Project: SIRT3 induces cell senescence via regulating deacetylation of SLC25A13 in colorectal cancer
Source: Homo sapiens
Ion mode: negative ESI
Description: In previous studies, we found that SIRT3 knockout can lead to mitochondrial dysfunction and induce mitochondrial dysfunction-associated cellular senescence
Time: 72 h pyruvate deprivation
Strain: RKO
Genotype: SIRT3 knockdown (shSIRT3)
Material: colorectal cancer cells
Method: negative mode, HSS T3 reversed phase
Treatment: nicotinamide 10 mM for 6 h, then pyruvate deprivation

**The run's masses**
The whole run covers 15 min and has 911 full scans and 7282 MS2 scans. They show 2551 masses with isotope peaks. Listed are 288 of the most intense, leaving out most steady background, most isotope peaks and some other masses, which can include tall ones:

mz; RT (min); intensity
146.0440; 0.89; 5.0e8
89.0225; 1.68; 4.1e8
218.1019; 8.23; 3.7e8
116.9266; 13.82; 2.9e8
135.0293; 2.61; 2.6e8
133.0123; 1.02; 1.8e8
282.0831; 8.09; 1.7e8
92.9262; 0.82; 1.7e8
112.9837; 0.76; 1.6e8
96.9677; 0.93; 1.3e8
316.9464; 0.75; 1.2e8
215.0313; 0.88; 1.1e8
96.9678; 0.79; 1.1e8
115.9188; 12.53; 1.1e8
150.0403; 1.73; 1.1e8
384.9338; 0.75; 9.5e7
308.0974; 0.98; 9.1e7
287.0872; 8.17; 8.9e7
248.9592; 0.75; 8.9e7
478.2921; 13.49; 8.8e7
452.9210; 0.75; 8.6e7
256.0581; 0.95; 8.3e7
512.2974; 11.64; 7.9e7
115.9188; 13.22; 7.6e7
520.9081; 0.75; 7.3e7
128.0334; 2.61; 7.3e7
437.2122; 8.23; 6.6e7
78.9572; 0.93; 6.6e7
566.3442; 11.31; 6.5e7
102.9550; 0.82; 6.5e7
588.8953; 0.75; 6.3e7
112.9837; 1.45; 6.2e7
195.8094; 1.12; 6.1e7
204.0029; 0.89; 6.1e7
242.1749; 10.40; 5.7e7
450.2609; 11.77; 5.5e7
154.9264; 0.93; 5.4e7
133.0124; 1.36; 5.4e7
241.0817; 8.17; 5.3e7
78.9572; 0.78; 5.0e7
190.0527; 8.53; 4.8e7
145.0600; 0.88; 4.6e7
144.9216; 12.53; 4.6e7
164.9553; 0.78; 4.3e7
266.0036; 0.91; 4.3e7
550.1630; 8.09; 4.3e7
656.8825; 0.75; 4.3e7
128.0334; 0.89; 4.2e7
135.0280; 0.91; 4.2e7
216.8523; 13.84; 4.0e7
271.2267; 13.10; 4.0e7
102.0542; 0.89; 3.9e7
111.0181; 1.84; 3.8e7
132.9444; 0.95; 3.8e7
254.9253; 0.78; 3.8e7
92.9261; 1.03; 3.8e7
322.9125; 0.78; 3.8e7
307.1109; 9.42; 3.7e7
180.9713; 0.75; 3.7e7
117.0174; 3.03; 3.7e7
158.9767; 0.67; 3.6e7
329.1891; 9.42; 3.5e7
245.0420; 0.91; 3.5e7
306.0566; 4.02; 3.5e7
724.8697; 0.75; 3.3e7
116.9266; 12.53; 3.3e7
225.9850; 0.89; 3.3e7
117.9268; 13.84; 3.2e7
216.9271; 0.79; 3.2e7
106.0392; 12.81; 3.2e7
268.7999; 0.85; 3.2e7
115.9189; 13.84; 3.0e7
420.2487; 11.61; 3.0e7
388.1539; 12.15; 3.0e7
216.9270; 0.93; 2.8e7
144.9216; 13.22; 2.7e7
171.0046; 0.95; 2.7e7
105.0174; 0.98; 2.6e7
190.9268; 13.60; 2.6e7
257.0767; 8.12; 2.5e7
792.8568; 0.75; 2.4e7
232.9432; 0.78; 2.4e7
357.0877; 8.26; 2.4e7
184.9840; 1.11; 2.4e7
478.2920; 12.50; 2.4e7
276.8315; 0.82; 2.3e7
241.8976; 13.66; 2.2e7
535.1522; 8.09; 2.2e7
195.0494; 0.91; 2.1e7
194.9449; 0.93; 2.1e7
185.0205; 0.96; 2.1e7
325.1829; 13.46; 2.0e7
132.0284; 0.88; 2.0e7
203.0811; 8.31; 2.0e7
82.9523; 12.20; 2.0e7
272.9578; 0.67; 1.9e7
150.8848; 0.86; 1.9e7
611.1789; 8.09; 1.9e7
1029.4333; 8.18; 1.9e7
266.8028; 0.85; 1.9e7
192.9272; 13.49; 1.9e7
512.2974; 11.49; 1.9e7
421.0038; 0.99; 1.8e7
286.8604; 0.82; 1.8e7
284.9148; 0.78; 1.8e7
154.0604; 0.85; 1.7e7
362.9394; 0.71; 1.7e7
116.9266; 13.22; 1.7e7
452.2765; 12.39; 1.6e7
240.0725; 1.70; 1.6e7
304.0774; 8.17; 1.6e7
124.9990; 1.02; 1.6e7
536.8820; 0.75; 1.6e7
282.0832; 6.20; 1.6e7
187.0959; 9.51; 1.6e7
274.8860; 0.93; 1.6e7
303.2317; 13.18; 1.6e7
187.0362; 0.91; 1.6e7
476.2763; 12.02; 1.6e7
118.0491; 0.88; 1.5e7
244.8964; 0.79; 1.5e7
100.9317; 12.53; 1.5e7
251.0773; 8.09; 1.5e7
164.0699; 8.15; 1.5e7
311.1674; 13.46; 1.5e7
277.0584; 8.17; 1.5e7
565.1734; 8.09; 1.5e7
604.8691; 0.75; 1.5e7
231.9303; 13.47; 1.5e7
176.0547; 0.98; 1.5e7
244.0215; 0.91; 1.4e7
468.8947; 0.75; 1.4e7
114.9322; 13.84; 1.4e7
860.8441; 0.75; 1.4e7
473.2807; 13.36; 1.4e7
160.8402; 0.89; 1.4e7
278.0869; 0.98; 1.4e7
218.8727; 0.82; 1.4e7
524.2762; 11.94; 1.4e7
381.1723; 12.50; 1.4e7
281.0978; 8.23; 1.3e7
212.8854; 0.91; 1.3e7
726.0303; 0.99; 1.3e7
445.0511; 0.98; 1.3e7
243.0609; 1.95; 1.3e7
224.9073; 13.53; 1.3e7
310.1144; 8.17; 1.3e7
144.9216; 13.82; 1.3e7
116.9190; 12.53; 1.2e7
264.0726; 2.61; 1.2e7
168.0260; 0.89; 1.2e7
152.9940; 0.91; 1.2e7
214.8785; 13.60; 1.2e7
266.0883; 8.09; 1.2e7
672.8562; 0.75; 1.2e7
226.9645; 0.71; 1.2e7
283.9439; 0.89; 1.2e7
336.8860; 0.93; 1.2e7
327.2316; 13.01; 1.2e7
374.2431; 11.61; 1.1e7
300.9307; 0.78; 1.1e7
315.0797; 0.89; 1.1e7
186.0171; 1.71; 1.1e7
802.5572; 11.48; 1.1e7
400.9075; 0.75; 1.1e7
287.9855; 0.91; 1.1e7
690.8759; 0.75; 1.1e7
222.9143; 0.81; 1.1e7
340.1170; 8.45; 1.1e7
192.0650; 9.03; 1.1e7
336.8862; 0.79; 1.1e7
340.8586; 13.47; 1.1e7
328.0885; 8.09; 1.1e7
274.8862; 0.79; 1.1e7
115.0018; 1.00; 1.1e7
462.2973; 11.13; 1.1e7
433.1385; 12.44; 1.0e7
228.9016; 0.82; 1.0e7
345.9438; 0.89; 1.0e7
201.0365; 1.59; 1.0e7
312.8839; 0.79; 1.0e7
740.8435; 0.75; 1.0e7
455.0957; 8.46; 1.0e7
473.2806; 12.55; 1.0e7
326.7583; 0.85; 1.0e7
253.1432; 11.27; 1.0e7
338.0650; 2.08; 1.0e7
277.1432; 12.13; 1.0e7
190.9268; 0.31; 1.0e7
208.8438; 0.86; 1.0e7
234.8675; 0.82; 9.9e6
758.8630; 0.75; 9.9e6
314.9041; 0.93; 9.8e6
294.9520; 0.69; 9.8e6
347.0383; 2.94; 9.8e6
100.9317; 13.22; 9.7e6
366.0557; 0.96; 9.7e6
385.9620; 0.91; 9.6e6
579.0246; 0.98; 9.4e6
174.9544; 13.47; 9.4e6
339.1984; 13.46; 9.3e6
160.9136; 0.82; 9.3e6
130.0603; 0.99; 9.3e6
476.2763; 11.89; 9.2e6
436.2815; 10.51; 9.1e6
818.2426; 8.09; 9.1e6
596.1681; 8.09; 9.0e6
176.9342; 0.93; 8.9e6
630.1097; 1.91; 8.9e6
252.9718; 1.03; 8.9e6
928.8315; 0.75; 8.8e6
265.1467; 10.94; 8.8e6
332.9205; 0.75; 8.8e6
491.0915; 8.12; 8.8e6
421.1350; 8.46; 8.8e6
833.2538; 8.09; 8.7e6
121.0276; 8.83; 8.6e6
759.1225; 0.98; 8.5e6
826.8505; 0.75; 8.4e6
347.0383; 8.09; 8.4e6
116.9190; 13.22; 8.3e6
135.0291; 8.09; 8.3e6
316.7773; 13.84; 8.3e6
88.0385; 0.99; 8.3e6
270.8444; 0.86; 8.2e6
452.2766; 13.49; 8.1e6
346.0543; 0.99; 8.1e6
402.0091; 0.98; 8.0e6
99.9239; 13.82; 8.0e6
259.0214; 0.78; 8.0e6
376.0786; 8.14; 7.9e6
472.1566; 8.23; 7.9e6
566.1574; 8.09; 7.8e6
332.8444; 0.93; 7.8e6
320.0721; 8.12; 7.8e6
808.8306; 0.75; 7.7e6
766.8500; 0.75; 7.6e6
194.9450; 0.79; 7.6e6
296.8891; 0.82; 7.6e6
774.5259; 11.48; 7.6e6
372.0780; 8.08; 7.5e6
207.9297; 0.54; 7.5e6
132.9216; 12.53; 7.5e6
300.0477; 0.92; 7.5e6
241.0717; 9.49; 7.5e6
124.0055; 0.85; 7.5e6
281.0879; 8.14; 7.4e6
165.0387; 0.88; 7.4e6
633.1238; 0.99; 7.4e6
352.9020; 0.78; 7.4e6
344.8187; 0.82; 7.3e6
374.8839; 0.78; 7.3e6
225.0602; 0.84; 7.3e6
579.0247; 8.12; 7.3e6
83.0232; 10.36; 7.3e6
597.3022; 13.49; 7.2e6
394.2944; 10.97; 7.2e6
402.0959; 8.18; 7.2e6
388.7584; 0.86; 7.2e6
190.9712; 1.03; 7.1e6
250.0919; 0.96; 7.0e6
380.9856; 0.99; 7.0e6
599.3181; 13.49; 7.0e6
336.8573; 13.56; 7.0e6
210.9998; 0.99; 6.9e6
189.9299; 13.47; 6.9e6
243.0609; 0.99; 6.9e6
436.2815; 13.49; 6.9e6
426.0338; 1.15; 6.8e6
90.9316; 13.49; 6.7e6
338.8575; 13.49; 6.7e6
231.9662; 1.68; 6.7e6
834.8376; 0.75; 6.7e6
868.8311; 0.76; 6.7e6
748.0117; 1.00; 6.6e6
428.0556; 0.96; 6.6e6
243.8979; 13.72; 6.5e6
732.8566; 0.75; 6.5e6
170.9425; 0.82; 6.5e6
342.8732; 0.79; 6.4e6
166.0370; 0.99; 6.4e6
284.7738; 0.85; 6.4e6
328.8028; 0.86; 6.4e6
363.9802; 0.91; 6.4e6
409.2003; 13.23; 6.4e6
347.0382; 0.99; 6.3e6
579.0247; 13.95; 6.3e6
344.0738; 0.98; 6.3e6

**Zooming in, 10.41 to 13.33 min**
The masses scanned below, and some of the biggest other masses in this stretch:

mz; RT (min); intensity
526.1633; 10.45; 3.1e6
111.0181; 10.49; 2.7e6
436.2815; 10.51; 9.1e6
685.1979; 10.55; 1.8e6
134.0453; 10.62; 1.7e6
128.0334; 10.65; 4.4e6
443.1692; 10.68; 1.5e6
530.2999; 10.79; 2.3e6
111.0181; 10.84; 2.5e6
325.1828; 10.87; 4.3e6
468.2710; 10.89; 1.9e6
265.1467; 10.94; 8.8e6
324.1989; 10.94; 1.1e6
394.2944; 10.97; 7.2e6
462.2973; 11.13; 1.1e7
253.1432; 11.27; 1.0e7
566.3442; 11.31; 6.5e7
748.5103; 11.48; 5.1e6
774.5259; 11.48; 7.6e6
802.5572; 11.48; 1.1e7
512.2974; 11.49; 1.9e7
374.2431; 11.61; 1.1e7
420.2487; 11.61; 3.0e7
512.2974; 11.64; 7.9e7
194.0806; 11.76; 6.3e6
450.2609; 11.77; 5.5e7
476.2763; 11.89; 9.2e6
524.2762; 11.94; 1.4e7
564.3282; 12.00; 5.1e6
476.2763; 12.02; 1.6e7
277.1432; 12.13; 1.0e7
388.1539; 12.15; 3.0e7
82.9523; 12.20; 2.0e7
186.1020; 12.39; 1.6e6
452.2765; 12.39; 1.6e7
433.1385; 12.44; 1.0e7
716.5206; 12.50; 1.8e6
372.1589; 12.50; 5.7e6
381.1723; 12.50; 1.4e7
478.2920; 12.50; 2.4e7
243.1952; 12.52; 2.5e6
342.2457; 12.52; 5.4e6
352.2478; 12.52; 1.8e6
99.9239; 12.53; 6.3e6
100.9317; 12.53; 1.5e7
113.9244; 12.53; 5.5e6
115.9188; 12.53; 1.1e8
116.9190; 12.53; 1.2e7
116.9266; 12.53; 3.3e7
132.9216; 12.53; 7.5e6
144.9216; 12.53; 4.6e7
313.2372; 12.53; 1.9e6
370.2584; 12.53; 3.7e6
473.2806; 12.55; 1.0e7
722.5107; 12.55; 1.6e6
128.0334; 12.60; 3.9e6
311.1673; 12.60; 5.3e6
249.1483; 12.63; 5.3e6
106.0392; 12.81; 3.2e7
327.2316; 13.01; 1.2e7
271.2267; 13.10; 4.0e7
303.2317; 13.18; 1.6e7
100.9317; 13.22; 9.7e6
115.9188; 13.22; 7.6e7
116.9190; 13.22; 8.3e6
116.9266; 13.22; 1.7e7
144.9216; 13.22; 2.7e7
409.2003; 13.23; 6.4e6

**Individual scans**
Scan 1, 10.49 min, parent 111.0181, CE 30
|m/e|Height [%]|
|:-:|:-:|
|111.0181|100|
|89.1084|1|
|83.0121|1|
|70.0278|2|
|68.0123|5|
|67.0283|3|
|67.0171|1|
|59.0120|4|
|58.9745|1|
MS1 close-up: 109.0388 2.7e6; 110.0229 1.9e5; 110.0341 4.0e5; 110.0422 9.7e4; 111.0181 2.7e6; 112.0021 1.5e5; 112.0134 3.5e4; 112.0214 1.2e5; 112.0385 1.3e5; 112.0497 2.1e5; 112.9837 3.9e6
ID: Precursor loses HNCO to 68.0123, CO2 to 67.0283.

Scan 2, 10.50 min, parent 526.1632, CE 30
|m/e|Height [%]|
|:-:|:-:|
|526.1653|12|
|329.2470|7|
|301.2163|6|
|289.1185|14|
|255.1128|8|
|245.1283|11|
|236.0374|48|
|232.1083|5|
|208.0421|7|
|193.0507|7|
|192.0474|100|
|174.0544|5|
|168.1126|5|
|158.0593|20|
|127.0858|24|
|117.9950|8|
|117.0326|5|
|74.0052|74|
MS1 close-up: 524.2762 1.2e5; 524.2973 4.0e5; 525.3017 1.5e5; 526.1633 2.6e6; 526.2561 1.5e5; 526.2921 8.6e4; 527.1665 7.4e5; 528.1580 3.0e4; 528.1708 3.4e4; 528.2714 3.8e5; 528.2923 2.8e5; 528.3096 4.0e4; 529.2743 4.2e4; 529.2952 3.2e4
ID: Likely formula C26H29N3O7S ([M-H]-, ion C26H28N3O7S-). (p = 0.75).
Peak assignments: 526.1653: C26H28N3O7S- (precursor); 289.1185: C15H17N2O4-; 255.1128: C15H15N2O2-; 245.1283: C14H17N2O2-; 236.0374: C11H10NO3S-; 232.1083: C12H14N3O2-; 208.0421: C10H10NO2S-; 192.0474: C10H10NOS-; 174.0544: C10H8NO2-; 168.1126: C8H14N3O-; 158.0593: C10H8NO-

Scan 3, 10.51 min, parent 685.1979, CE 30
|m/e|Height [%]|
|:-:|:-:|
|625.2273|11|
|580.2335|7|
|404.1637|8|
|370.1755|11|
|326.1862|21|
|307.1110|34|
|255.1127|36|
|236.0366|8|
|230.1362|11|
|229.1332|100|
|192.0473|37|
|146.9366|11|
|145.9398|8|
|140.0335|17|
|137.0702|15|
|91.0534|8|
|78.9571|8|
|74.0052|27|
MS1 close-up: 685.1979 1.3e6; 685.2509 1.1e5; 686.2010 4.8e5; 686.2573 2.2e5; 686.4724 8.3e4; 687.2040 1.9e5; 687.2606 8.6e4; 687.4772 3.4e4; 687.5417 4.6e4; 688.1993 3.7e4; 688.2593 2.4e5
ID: Tentatively CC1(C)SC(C(NC(=O)Cc2ccccc2)C(=O)N2C(C(NC(=O)Cc3ccccc3)C(=O)O)SC(C)(C)C2C(=O)O)NC1C(=O)O or a related isomer (C32H38N4O9S2, [M-H]-). (p = 0.51).
Peak assignments: 370.1755: C20H24N3O4-; 255.1127: C15H15N2O2-; 229.1332: C14H17N2O-; 192.0473: C10H10NOS-
Ranked candidates for C32H38N4O9S2 [M-H]-: CC1(C)SC(C(NC(=O)Cc2ccccc2)C(=O)N2C(C(NC(=O)Cc3ccccc3)C(=O)O)SC(C)(C)C2C(=O)O)NC1C(=O)O: 0.30; CC1(C)SC(C(NC(=O)Cc2ccccc2)C(=O)O)NC1C(=O)N1C(C(NC(=O)Cc2ccccc2)C(=O)O)SC(C)(C)C1C(=O)O: 0.28; not listed: 0.42

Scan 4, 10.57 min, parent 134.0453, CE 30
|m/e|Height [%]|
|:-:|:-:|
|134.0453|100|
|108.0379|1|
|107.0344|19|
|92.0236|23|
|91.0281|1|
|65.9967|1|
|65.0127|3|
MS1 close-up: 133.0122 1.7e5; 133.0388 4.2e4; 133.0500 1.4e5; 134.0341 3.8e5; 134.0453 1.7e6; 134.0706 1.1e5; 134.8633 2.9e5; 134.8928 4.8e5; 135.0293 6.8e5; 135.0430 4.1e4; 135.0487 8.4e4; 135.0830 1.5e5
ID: Precursor loses HCN to 107.0344.

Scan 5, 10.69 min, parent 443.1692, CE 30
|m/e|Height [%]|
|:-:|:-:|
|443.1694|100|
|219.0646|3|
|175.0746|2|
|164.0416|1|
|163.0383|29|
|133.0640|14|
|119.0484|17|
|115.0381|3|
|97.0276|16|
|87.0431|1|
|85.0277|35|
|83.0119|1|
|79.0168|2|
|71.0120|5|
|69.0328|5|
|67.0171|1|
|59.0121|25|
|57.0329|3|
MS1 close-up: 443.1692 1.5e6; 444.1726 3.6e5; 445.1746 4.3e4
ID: Ion formula C24H27O8-; adduct and structure open. Another ion of the same compound would help confirm this.

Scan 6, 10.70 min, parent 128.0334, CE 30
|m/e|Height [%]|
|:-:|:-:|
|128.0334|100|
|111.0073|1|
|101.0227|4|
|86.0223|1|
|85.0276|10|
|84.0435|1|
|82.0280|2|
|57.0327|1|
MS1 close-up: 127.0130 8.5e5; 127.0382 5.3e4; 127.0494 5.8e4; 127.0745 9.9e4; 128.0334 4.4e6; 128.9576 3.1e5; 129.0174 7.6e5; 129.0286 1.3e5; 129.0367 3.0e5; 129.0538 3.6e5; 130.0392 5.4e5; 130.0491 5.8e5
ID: Precursor loses HCN to 101.0227, HNCO to 85.0276, CH2O2 to 82.0280.

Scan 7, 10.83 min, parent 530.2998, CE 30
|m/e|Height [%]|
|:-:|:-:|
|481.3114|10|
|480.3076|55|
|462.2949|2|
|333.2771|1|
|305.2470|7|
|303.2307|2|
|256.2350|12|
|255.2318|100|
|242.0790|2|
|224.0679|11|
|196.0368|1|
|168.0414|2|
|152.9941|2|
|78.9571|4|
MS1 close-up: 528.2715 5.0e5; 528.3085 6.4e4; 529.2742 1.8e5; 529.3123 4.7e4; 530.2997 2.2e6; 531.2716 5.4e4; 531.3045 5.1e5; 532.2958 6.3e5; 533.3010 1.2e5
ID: Likely the lipid LPC 16:0 (C24H50NO7P, [M+Cl]-). (p = 0.85).
Peak assignments: 255.2318: C16H31O2-

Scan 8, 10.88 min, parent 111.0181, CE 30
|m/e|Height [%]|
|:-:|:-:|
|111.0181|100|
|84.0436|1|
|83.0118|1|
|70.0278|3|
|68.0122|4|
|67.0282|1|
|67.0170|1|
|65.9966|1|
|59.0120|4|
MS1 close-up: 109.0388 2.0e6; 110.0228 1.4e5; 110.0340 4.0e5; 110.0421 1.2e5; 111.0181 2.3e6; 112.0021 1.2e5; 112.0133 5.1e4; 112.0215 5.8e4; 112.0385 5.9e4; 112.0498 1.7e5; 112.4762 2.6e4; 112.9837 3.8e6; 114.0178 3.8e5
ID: Precursor loses HNCO to 68.0122, CO2 to 67.0282, CH3NO to 65.9966.

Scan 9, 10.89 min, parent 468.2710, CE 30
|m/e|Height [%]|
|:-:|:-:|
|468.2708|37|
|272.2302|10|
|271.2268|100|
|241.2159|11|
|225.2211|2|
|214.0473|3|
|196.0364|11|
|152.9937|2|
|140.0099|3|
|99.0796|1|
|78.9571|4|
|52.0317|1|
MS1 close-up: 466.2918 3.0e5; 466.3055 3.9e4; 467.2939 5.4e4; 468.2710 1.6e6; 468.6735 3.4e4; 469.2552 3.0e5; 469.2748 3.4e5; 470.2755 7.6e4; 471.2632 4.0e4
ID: Tentatively CCCCCCCCCCCCCCCC(=O)OCC(COP(=O)(O)OCCN)OO or a related isomer (C21H44NO8P, [M-H]-). (p = 0.52). Class: Glycerophospholipids.
Peak assignments: 468.2708: C21H43NO8P- (precursor); 271.2268: C16H31O3-; 241.2159: C15H29O2-; 196.0364: C5H11NO5P-

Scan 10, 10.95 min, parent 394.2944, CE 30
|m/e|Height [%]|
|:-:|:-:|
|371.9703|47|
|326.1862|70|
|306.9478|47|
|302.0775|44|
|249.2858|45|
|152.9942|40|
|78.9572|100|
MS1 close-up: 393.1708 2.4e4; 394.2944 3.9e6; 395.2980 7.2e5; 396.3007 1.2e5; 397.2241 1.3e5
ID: Ion formula probably C23H40NO4-. A better scan would help confirm this. Much of the strong signal is not assigned to this ion.

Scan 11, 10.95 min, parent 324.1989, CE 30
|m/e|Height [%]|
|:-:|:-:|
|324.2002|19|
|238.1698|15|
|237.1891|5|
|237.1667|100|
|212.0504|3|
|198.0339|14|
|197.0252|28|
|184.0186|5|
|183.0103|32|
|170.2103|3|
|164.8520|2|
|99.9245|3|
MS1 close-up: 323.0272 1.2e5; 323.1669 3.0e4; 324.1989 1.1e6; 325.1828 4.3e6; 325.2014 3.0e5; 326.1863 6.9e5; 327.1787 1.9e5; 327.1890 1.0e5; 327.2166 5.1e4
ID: [M-H]- of C18H31NO2S; best candidate, uncertain: S-farnesylcysteine, CC(C)=CCCC(C)=CCCC(C)=CCSCC(N)C(=O)O. (p = 0.53). Class: Prenol lipids.
Peak assignments: 324.2002: C18H30NO2S- (precursor); 237.1667: C15H25S- loss of C3H5NO2
Ranked candidates for C18H31NO2S [M-H]-: S-farnesylcysteine, CC(C)=CCCC(C)=CCCC(C)=CCSCC(N)C(=O)O: 0.53; CC(C)=CCCC(C)=CCCC(C)=CCSCCC(=O)NO: 0.05; not listed: 0.42

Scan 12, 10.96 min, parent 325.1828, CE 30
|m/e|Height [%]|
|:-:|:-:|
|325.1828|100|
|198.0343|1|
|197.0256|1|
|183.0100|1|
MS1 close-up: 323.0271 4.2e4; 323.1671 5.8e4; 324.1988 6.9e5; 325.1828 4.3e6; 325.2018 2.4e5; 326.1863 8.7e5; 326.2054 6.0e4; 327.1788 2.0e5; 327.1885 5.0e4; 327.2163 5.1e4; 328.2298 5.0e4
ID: Likely formula C18H30O3S ([M-H]-, ion C18H29O3S-). (p = 0.90). Class: Benzene and substituted derivatives.
Peak assignments: 325.1828: C18H29O3S- (precursor); 198.0343: C9H10O3S-•; 197.0256: C9H9O3S-
Ranked candidates for C18H30O3S [M-H]-: 4-dodecan-3-ylbenzenesulfonic acid, CCCCCCCCCC(CC)c1ccc(S(=O)(=O)O)cc1: 0.22; 2-dodecylbenzenesulfonic acid, CCCCCCCCCCCCc1ccccc1S(=O)(=O)O: 0.11; Dodecylbenzenesulfonic acid, CCCCCCCCCCCCc1ccc(S(=O)(=O)O)cc1: 0.04; not listed: 0.63

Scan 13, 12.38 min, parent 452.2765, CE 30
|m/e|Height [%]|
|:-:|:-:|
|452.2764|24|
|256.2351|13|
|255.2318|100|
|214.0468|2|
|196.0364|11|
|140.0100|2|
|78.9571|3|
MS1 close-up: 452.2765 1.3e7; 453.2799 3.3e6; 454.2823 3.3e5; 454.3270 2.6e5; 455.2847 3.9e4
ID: Lipid: LPE 16:0 (C21H44NO7P, [M-H]-). Branching and the place of the chain on the backbone are not determined.
Peak assignments: 452.2764: C21H43NO7P- (precursor); 255.2318: C16H31O2-; 196.0364: C5H11NO5P-

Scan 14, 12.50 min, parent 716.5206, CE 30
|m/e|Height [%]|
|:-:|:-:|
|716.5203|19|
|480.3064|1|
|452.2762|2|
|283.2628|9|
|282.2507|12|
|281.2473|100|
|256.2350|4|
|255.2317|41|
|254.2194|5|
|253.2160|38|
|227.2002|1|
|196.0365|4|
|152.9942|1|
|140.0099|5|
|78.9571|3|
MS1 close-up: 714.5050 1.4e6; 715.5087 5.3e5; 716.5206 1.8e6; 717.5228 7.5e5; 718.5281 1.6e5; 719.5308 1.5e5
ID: The fragments point to phosphatidylethanolamine: PE 16:0_18:1, C39H76NO8P, [M-H]-. Chain lengths come from the fragments; sn-positions and double-bond positions are open.
Peak assignments: 716.5203: C39H75NO8P- (precursor); 283.2628: C18H35O2-; 281.2473: C18H33O2-; 255.2317: C16H31O2-; 253.2160: C16H29O2-

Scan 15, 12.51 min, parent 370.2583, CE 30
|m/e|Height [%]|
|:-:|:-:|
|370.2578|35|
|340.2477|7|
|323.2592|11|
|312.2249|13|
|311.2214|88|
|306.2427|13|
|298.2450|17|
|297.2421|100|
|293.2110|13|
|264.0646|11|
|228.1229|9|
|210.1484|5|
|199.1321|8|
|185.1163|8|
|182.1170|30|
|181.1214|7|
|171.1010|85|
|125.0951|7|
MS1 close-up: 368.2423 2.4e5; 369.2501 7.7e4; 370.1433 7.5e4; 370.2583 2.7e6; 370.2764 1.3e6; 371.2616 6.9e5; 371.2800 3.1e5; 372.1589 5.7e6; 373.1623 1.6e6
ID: Ion formula C20H36NO5-; adduct and structure open. (p = 0.96).
Peak assignments: 370.2578: C20H36NO5- (precursor); 340.2477: C19H34NO4- loss of CH2O; 311.2214: C18H31O4- loss of C2H5NO; 306.2427: C19H32NO2- loss of CH2O2 + H2O; 297.2421: C18H33O3- loss of C2H3NO2; 293.2110: C18H29O3- loss of C2H7NO2; 228.1229: C11H18NO4-; 210.1484: C12H20NO2-; 199.1321: C11H19O3-; 185.1163: C10H17O3-; 182.1170: C10H16NO2-; 181.1214: C11H17O2-; 171.1010: C9H15O3-

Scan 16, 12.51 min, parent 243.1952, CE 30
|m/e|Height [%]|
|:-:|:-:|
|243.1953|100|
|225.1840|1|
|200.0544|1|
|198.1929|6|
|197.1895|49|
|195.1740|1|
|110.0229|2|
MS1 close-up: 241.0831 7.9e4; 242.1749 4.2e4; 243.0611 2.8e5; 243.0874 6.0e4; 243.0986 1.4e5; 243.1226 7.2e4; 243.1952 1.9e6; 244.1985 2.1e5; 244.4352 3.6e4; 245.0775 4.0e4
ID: Ion formula C14H27O3-; adduct and structure open. (p = 1.00). Class: Fatty Acyls.
Peak assignments: 243.1953: C14H27O3- (precursor); 197.1895: C13H25O- loss of CH2O2

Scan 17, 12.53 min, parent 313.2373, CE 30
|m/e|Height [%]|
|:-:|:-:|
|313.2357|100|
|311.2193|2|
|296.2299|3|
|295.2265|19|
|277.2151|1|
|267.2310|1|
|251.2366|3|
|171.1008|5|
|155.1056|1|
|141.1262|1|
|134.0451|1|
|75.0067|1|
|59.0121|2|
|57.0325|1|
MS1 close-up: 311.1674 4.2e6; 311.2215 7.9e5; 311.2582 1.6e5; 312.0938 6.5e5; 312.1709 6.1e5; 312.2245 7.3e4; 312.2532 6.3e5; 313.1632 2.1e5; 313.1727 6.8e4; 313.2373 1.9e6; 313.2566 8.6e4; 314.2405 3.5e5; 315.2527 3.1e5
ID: Likely formula C18H34O4 ([M-H]-, ion C18H33O4-). (p = 0.99). Class: Fatty Acyls.
Peak assignments: 313.2357: C18H33O4- (precursor); 295.2265: C18H31O3- loss of H2O; 277.2151: C18H29O2- loss of 2 H2O; 251.2366: C17H31O- loss of CH2O3; 171.1008: C9H15O3-

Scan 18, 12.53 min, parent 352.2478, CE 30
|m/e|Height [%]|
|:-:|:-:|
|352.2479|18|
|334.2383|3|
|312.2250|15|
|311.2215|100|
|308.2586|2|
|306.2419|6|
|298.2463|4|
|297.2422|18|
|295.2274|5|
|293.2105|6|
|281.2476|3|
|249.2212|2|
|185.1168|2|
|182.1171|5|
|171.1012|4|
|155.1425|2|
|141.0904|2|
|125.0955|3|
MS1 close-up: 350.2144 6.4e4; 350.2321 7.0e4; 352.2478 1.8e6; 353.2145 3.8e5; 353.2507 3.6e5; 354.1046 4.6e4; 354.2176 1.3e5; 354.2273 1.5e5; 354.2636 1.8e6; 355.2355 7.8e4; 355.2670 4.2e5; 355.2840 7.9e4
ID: Ion formula C20H34NO4-; adduct and structure open. (p = 0.93).
Peak assignments: 352.2479: C20H34NO4- (precursor); 311.2215: C18H31O4- loss of C2H3N; 306.2419: C19H32NO2- loss of CH2O2; 297.2422: C18H33O3- loss of C2HNO; 293.2105: C18H29O3- loss of C2H5NO; 182.1171: C10H16NO2-

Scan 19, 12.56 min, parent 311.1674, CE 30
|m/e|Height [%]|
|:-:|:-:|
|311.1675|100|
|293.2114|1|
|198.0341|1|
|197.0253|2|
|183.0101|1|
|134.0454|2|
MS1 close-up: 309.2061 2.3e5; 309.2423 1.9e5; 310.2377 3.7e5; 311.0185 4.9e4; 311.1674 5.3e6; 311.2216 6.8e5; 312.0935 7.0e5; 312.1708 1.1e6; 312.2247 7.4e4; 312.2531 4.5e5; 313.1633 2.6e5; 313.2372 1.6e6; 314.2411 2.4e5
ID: Ion formula C17H27O3S-; adduct and structure open.

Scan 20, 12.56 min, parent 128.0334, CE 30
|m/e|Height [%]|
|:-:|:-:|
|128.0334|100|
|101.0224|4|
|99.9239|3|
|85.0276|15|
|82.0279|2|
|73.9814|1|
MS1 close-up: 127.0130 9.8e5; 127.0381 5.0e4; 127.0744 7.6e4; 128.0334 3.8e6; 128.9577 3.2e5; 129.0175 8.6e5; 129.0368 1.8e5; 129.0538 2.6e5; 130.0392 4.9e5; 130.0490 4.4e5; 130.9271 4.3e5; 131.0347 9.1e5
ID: Precursor loses HCN to 101.0224, HNCO to 85.0276, CH2O2 to 82.0279.

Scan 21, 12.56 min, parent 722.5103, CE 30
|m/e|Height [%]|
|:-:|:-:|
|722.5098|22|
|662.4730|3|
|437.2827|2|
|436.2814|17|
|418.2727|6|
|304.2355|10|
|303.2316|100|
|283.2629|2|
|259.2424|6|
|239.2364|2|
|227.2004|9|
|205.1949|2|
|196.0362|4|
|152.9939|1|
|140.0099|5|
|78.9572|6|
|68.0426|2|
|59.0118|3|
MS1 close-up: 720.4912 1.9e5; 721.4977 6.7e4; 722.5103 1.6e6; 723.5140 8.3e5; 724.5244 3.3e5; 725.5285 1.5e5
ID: Likely formula C41H74NO7P ([M-H]-, ion C41H73NO7P-). (p = 0.98). Class: Glycerophospholipids.
Peak assignments: 722.5098: C41H73NO7P- (precursor); 436.2814: C21H43NO6P-; 303.2316: C20H31O2-; 259.2424: C19H31-; 227.2004: C14H27O2-; 196.0362: C5H11NO5P-

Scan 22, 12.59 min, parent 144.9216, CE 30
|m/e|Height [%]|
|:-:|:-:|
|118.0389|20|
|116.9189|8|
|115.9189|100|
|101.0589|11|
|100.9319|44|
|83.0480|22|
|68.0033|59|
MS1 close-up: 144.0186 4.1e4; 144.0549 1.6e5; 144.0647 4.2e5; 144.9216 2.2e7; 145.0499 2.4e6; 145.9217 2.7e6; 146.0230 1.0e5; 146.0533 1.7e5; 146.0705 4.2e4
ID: Likely inorganic or metal-containing ion. (p = 0.80)

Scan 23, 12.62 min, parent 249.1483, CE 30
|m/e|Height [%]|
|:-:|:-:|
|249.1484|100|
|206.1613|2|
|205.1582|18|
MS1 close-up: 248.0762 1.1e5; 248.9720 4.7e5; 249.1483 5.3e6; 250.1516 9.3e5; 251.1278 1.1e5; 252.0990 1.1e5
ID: Likely formula C15H22O3 ([M-H]-, ion C15H21O3-). (p = 0.99).
Peak assignments: 249.1484: C15H21O3- (precursor); 205.1582: C14H21O- loss of CO2

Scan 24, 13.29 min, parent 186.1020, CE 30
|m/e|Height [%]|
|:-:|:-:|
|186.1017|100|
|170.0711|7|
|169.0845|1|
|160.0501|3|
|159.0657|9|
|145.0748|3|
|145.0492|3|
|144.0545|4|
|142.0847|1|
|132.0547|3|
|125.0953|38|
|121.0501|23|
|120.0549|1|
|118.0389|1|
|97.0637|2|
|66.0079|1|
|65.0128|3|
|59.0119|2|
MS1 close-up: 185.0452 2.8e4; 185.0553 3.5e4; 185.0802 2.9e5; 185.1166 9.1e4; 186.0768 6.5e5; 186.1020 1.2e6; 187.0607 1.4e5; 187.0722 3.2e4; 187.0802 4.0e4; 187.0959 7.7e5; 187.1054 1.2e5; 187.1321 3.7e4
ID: Unassigned.

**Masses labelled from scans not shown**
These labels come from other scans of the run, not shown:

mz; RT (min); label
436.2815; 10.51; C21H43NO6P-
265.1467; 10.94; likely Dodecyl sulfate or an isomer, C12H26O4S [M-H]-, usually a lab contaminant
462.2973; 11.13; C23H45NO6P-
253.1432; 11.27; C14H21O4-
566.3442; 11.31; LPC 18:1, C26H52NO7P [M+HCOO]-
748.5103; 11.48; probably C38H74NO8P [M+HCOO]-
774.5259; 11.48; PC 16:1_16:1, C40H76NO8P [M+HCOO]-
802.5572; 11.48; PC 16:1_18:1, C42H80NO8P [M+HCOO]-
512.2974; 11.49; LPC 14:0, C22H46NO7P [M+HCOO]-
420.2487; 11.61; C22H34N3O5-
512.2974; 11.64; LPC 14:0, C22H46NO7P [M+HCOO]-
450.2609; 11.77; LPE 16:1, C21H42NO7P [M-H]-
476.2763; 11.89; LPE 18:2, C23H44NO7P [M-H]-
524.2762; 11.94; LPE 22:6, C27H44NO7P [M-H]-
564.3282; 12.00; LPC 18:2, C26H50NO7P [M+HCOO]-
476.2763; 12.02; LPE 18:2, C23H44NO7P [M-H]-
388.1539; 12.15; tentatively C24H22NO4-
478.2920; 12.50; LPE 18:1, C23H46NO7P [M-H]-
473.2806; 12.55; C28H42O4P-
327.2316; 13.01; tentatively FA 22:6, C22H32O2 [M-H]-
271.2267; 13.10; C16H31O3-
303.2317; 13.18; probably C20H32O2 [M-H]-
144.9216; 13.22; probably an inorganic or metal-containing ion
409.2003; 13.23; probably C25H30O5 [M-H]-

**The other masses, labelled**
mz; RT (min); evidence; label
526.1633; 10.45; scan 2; probably C26H29N3O7S [M-H]-
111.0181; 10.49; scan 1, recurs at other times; unassigned (perhaps background, or a peak's tail)
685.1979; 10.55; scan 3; tentatively CC1(C)SC(C(NC(=O)Cc2ccccc2)C(=O)N2C(C(NC(=O)Cc3ccccc3)C(=O)O)SC(C)(C)C2C(=O)O)NC1C(=O)O or an isomer, C32H38N4O9S2 [M-H]-
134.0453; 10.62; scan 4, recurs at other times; unassigned (perhaps background, or a peak's tail)
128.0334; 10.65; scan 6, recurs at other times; unassigned (perhaps background, or a peak's tail)
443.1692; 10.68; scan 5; probably C24H27O8-
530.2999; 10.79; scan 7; likely LPC 16:0, C24H50NO7P [M+Cl]-
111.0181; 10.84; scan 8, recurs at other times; unassigned (perhaps background, or a peak's tail)
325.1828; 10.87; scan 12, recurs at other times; probably C18H30O3S [M-H]- (perhaps background, or a peak's tail)
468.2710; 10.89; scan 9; tentatively CCCCCCCCCCCCCCCC(=O)OCC(COP(=O)(O)OCCN)OO or an isomer, C21H44NO8P [M-H]-
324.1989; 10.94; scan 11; tentatively S-farnesylcysteine, C18H31NO2S [M-H]-
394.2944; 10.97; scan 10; tentatively C23H40NO4- (the spectrum may be mixed)
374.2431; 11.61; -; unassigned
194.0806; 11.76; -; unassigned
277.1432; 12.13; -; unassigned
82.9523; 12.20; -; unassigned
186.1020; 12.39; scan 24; unassigned
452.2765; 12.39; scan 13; LPE 16:0, C21H44NO7P [M-H]-
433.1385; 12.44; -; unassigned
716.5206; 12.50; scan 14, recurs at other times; PE 16:0_18:1, C39H76NO8P [M-H]- (perhaps background, or a peak's tail)
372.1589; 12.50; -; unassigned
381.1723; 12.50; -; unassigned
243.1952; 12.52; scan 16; C14H27O3-
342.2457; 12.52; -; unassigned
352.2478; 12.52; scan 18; C20H34NO4-
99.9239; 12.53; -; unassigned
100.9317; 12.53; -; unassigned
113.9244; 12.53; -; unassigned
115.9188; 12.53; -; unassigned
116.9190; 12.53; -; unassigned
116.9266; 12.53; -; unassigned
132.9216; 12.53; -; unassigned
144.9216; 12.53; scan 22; probably an inorganic or metal-containing ion
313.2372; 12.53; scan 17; probably C18H34O4 [M-H]-
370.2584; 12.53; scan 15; C20H36NO5-
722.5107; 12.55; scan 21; probably C41H74NO7P [M-H]-
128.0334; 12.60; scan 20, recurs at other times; unassigned (perhaps background, or a peak's tail)
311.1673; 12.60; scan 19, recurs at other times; probably C17H27O3S- (perhaps background, or a peak's tail)
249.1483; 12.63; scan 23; probably C15H22O3 [M-H]-
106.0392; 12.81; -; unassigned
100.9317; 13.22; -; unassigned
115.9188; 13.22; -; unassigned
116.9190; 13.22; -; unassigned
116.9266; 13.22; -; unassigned